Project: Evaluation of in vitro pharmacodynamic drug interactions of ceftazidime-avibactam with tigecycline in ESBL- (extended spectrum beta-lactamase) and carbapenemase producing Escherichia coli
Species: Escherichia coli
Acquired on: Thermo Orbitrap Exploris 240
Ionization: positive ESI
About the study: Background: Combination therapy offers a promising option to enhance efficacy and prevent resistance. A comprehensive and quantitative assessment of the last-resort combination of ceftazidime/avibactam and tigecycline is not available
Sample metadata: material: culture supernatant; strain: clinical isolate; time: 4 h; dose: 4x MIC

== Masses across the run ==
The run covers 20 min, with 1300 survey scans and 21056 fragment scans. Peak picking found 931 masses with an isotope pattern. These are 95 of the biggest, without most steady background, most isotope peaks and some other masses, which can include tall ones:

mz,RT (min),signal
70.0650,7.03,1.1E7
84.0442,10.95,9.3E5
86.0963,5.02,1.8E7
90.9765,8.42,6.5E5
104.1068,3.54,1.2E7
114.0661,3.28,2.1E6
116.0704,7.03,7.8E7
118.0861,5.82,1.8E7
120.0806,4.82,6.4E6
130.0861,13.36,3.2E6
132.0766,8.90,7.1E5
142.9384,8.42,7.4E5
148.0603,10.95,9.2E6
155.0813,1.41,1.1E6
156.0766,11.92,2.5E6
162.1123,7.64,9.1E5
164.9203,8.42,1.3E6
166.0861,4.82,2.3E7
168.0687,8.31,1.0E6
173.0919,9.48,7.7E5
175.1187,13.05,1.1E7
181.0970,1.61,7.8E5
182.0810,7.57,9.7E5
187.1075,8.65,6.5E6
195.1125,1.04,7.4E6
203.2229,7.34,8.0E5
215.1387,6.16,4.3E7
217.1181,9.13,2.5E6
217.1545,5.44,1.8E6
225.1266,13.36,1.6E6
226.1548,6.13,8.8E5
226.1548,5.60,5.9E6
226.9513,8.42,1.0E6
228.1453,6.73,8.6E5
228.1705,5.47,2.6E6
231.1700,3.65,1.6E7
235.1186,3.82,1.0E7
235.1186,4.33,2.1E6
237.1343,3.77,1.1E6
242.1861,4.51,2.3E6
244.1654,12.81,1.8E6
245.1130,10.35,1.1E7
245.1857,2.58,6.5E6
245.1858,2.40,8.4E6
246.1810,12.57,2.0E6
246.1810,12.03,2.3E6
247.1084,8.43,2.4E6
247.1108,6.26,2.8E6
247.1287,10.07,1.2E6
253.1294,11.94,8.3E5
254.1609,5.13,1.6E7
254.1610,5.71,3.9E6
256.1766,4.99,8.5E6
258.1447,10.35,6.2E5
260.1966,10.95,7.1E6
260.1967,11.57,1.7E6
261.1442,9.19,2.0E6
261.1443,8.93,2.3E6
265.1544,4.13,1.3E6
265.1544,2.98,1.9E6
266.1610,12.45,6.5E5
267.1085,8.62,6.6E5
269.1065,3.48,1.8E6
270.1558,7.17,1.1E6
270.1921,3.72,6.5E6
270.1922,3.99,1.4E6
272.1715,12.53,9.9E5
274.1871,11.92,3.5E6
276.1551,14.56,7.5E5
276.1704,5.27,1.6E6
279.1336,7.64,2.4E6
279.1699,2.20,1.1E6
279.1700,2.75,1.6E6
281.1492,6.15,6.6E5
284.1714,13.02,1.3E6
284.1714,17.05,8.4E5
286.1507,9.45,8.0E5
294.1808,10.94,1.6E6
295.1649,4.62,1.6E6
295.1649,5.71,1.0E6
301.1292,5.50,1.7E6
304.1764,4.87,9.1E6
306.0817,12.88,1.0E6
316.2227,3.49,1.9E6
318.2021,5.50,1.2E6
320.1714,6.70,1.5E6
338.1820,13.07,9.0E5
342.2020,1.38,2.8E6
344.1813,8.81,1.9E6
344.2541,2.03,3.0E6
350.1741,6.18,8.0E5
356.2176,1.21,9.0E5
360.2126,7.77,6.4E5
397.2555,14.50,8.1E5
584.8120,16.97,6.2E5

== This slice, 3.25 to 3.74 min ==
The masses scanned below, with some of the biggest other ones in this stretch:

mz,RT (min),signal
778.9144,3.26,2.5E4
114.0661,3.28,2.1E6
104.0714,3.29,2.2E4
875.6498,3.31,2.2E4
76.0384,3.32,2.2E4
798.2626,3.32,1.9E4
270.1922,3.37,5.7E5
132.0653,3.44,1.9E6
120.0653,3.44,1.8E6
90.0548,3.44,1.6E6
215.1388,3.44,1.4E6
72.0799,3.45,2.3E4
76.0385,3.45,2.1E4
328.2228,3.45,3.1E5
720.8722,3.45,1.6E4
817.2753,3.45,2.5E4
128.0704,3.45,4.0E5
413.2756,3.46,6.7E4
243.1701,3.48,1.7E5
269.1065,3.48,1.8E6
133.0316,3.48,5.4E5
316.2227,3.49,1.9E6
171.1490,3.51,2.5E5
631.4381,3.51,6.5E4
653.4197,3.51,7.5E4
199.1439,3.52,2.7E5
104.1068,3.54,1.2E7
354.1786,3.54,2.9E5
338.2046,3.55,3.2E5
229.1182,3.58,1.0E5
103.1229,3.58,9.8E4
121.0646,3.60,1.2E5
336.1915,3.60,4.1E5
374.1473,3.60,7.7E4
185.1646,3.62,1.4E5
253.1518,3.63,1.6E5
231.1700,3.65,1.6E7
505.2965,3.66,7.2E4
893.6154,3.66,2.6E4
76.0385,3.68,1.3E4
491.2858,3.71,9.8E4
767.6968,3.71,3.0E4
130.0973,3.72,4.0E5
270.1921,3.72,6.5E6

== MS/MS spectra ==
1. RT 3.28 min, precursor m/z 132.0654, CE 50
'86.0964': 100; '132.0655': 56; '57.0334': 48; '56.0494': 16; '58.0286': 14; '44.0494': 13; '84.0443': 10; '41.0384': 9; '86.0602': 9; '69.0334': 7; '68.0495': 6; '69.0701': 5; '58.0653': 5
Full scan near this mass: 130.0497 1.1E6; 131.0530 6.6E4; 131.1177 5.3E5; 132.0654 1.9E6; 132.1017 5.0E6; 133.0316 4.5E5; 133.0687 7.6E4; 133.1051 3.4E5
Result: The ion is C5H10NO3+. The spectrum may be mixed.

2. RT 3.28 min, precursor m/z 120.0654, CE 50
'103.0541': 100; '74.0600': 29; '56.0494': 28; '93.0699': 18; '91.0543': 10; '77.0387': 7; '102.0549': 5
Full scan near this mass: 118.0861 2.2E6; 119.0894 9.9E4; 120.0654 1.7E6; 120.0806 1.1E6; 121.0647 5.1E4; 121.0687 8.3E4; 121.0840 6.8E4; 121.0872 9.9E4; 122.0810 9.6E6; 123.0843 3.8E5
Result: The ion is C4H10NO3+.

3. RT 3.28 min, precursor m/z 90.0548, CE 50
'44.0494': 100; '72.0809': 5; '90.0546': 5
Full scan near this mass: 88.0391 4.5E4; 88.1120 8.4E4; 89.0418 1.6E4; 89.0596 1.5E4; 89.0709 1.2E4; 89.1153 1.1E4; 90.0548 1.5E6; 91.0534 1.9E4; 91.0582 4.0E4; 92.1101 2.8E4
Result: C3H8NO2+; most likely C3H7NO2 as [M+H]+. No structure assigned. (p = 0.73).
Ranked candidates for C3H7NO2 [M+H]+: 26% Alanine, CC(N)C(=O)O; 3% Sarcosine, CNCC(=O)O; 71% something else
Peak assignments: 90.0546: C3H8NO2+ (precursor); 44.0494: C2H6N+ (CH2O2 lost)

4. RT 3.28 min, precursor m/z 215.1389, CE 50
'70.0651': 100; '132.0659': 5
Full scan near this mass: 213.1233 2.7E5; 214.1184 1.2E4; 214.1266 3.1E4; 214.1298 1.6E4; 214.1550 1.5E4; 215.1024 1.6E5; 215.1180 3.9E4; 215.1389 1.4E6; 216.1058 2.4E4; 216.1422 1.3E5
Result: Best ion formula, uncertain: C10H19N2O3+. (p = 0.67).
Peak assignments: 132.0659: C5H10NO3+ (C5H9N lost); 70.0651: C4H8N+

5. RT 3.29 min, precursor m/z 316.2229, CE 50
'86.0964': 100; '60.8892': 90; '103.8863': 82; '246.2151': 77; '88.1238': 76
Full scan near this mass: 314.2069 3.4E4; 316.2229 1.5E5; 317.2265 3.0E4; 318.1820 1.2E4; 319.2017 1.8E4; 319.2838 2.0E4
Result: The ion is C15H30N3O4+. This scan alone may not settle the call. Much of the strong signal is not assigned to this ion.

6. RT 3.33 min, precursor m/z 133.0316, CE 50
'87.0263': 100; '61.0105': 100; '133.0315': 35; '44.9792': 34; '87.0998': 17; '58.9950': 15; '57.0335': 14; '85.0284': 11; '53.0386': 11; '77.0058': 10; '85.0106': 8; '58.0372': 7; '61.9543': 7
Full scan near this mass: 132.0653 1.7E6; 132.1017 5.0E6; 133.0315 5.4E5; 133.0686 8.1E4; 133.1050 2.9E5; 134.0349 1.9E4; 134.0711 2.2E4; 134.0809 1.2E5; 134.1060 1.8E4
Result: The ion is C5H9O2S+. (p = 1.00).
Peak assignments: 133.0315: C5H9O2S+ (precursor); 87.0263: C4H7S+ (CH2O2 lost); 85.0284: C4H5O2+ (CH4S lost); 85.0106: C4H5S+ (CH4O2 lost); 77.0058: C2H5OS+ (C3H4O lost); 61.0105: C2H5S+ (C3H4O2 lost); 58.9950: C2H3S+ (C3H6O2 lost); 57.0335: C3H5O+ (C2H4OS lost); 53.0386: C4H5+ (CH4O2S lost); 44.9792: CHS+ (C4H8O2 lost)

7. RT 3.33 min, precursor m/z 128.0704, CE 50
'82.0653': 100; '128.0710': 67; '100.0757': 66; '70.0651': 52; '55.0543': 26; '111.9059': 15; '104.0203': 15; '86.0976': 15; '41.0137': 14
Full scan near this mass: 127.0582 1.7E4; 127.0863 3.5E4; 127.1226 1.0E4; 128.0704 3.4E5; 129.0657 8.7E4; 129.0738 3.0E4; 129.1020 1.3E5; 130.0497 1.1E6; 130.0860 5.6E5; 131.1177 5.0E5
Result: The ion is C6H10NO2+. (p = 0.99).
Ranked candidates for C6H9NO2 [M+H]+: 21% 5,6,7,7a-tetrahydro-3H-pyrrolo[1,2-c][1,3]oxazol-1-one, O=C1OCN2CCCC12; 79% something else
Peak assignments: 128.0710: C6H10NO2+ (precursor); 100.0757: C5H10NO+ (CO lost); 82.0653: C5H8N+ (CH2O2 lost); 70.0651: C4H8N+ (C2H2O2 lost); 55.0543: C4H7+ (C2H3NO2 lost)

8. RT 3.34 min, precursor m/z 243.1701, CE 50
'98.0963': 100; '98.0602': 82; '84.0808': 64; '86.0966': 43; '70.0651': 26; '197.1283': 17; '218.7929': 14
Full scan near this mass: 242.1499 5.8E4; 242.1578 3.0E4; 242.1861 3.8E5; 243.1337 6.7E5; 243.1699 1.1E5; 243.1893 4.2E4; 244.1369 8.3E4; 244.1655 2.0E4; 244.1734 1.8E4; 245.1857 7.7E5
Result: The ion is C12H23N2O3+. (p = 0.96).
Peak assignments: 197.1283: C10H17N2O2+ (C2H6O lost); 98.0963: C6H12N+; 98.0602: C5H8NO+; 86.0966: C5H12N+; 84.0808: C5H10N+; 70.0651: C4H8N+

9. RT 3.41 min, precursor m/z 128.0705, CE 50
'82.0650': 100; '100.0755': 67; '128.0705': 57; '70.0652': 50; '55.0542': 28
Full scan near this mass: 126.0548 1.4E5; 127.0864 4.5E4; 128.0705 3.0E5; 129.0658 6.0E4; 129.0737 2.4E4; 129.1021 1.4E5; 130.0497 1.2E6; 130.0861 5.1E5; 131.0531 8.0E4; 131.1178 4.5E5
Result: C6H10NO2+; most likely C6H9NO2 as [M+H]+. No structure assigned. (p = 0.83).
Peak assignments: 128.0705: C6H10NO2+ (precursor); 100.0755: C5H10NO+ (CO lost); 82.0650: C5H8N+ (CH2O2 lost); 70.0652: C4H8N+ (C2H2O2 lost); 55.0542: C4H7+ (C2H3NO2 lost)

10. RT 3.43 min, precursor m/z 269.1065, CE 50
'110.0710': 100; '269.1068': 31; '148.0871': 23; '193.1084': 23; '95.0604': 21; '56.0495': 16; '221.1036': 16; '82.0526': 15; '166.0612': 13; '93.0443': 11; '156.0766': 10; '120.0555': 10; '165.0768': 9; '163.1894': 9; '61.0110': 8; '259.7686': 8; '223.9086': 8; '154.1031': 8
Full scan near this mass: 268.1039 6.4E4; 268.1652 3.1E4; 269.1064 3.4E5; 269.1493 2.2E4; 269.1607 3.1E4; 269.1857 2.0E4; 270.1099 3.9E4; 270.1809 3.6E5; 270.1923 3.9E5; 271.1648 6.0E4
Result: C11H17N4O2S+; most likely C11H16N4O2S as [M+H]+. No structure assigned. (p = 0.92). Class: Carboxylic acids and derivatives.
Ranked candidates for C11H16N4O2S [M+H]+: 17% CSCCC1NC(=O)C(Cc2cnc[nH]2)NC1=O (in silico); 83% something else
Peak assignments: 269.1068: C11H17N4O2S+ (precursor); 221.1036: C10H13N4O2+ (CH4S lost); 193.1084: C9H13N4O+ (C2H4OS lost); 166.0612: C7H8N3O2+; 165.0768: C7H9N4O+; 156.0766: C6H10N3O2+; 148.0871: C8H10N3+; 120.0555: C6H6N3+; 110.0710: C5H8N3+; 95.0604: C5H7N2+; 93.0443: C5H5N2+; 61.0110: C2H5S+; 56.0495: C3H6N+

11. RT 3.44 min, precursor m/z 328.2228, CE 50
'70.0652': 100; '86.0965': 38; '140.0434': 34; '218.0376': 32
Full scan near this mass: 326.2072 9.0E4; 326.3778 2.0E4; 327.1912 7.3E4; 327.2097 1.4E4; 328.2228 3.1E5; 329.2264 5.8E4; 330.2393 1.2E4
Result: The ion is C16H30N3O4+. (p = 0.90).
Ranked candidates for C16H29N3O4 [M+H]+: 8% Diprotin B, CC(C)CC(NC(=O)C1CCCN1C(=O)C(N)C(C)C)C(=O)O; 7% CCC(C)C(NC(=O)C1CCCN1C(=O)C(N)C(C)C)C(=O)O; 5% CNC(C(=O)N1CCCC1C(=O)NC(C(=O)O)C(C)C)C(C)C (in silico); 4% Leu-Pro-Val, CC(C)CC(N)C(=O)N1CCCC1C(=O)NC(C(=O)O)C(C)C; 76% something else
Peak assignments: 86.0965: C5H12N+; 70.0652: C4H8N+

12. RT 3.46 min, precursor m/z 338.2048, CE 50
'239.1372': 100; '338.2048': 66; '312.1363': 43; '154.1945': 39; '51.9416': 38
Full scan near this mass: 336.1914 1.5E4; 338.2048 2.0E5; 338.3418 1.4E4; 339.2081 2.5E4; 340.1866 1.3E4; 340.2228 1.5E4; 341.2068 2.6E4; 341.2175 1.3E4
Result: Best ion formula, uncertain: C15H29N3NaO4+. This ion alone may not settle the call.

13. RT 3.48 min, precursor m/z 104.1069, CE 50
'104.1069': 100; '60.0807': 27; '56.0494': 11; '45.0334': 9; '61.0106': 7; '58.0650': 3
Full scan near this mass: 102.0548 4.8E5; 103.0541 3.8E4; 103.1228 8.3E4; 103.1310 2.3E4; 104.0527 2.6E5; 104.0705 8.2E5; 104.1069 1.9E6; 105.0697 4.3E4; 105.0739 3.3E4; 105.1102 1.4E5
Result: Level 3: C5H14NO | [M]+ | Choline or isomer | C[N+](C)(C)CCO.
Peak assignments: 104.1069: C5H14NO+ (precursor); 60.0807: C3H10N+ (C2H4O lost); 58.0650: C3H8N+ (C2H6O lost); 45.0334: C2H5O+ (C3H9N lost)

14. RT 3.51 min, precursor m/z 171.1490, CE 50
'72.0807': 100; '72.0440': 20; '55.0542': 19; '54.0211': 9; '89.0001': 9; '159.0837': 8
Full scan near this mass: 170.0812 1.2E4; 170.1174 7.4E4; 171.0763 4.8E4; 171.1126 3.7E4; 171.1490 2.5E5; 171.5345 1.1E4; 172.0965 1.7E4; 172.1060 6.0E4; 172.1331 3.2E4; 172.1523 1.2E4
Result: The ion is C9H19N2O+. (p = 1.00).
Ranked candidates for C9H18N2O [M+H]+: 10% CC(C)C(N)C(=O)N1CCCC1; 90% something else
Peak assignments: 72.0807: C4H10N+ (C5H9NO lost); 72.0440: C3H6NO+ (C6H13N lost); 55.0542: C4H7+

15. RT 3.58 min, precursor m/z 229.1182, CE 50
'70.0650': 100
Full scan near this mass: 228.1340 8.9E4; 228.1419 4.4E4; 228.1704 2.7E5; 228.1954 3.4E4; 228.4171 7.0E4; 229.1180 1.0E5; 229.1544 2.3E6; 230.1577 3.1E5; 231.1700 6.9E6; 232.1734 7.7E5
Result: Best ion formula, uncertain: C10H17N2O4+. (p = 0.78) The spectrum may be mixed.
Peak assignments: 70.0650: C4H8N+

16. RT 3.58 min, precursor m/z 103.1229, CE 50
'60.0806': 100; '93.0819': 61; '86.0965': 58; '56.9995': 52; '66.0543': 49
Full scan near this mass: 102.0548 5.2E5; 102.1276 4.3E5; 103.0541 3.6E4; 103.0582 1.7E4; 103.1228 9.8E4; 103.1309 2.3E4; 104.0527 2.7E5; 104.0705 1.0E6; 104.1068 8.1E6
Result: C5H15N2+; most likely C5H14N2 as [M+H]+. No structure assigned.

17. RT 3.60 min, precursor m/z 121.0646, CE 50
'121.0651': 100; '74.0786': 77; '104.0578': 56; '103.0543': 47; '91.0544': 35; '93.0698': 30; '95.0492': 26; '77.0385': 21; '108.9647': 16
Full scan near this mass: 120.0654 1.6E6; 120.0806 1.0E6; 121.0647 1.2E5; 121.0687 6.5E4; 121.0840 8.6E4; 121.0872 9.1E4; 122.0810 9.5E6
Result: The ion is C8H9O+. (p = 0.98) The spectrum may be mixed.
Peak assignments: 121.0651: C8H9O+ (precursor); 103.0543: C8H7+ (H2O lost); 95.0492: C6H7O+ (C2H2 lost); 93.0698: C7H9+ (CO lost); 91.0544: C7H7+ (CH2O lost); 77.0385: C6H5+ (C2H4O lost)

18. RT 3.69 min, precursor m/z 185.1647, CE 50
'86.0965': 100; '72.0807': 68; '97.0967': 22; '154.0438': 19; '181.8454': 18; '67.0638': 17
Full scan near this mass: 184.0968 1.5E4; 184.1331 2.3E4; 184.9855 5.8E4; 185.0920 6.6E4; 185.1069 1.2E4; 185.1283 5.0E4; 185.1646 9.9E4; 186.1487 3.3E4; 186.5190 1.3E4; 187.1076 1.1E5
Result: The ion is C10H21N2O+. (p = 0.98). Class: Carboxylic acids and derivatives.
Peak assignments: 86.0965: C5H12N+ (C5H9NO lost); 72.0807: C4H10N+

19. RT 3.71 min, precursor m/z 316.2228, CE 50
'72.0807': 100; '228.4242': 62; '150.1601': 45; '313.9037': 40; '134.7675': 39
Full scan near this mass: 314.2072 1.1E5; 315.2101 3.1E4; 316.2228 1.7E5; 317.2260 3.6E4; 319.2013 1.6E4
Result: The ion is C15H30N3O4+. This scan alone may not settle the call. Much of the strong signal is not assigned to this ion.

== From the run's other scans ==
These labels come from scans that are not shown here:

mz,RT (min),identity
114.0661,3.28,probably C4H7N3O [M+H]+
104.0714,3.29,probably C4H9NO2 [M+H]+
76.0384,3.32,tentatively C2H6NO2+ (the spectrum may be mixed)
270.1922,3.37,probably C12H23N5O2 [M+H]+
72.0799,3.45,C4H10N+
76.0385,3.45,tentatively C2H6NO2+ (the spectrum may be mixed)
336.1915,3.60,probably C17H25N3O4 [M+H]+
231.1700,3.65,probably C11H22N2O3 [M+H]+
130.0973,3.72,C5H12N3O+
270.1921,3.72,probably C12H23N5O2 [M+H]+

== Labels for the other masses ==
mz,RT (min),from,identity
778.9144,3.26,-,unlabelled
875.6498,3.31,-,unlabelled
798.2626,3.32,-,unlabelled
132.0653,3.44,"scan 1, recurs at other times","probably C5H10NO3+ (the spectrum may be mixed) (perhaps background, or a peak's tail)"
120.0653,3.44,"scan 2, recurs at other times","probably C4H10NO3+ (perhaps background, or a peak's tail)"
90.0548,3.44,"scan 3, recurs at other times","probably C3H7NO2 [M+H]+ (perhaps background, or a peak's tail)"
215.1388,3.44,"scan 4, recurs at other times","tentatively C10H19N2O3+ (perhaps background, or a peak's tail)"
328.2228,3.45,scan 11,C16H30N3O4+
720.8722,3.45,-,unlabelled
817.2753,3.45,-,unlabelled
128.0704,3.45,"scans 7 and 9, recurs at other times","probably C6H9NO2 [M+H]+ (perhaps background, or a peak's tail)"
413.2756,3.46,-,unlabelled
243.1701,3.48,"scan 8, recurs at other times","C12H23N2O3+ (perhaps background, or a peak's tail)"
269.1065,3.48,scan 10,probably C11H16N4O2S [M+H]+
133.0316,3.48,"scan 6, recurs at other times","C5H9O2S+ (perhaps background, or a peak's tail)"
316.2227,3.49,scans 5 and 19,"probably C15H30N3O4+ (the spectrum may be mixed), which with 354.1786, 631.4381 and 653.4197 fits [M+H]+ of C15H29N3O4"
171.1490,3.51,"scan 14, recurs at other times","C9H19N2O+ (perhaps background, or a peak's tail)"
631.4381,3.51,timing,probably [2M+H]+ of the molecule that gives 316.2227 (C15H29N3O4)
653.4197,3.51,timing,probably [2M+Na]+ of the molecule that gives 316.2227 (C15H29N3O4)
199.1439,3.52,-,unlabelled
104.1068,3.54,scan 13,"tentatively Choline or an isomer, C5H14NO [M]+"
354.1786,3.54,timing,probably [M+K]+ of the molecule that gives 316.2227 (C15H29N3O4)
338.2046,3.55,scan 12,tentatively C15H29N3NaO4+
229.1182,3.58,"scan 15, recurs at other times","tentatively C10H17N2O4+ (the spectrum may be mixed) (perhaps background, or a peak's tail)"
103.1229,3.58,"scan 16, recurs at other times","probably C5H14N2 [M+H]+ (perhaps background, or a peak's tail)"
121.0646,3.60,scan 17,C8H9O+ (the spectrum may be mixed)
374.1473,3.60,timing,probably [M+K]+ of the molecule that gives 336.1915 (C17H25N3O4)
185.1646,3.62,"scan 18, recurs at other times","C10H21N2O+ (perhaps background, or a peak's tail)"
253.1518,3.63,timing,probably [M+Na]+ of the molecule that gives 231.1700 (C11H22N2O3)
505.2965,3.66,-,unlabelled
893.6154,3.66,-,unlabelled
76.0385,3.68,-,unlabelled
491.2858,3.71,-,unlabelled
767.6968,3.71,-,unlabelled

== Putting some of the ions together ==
- At 3.49 min, 4 masses probably come from one molecule, C15H29N3O4: 316.2227 [M+H]+, 354.1786 [M+K]+, 631.4381 [2M+H]+ and 653.4197 [2M+Na]+.
- At 3.60 min, 2 masses probably come from one molecule, C17H25N3O4: 336.1915 [M+H]+ and 374.1473 [M+K]+.
- At 3.65 min, 2 masses probably come from one molecule, C11H22N2O3: 231.1700 [M+H]+ and 253.1518 [M+Na]+.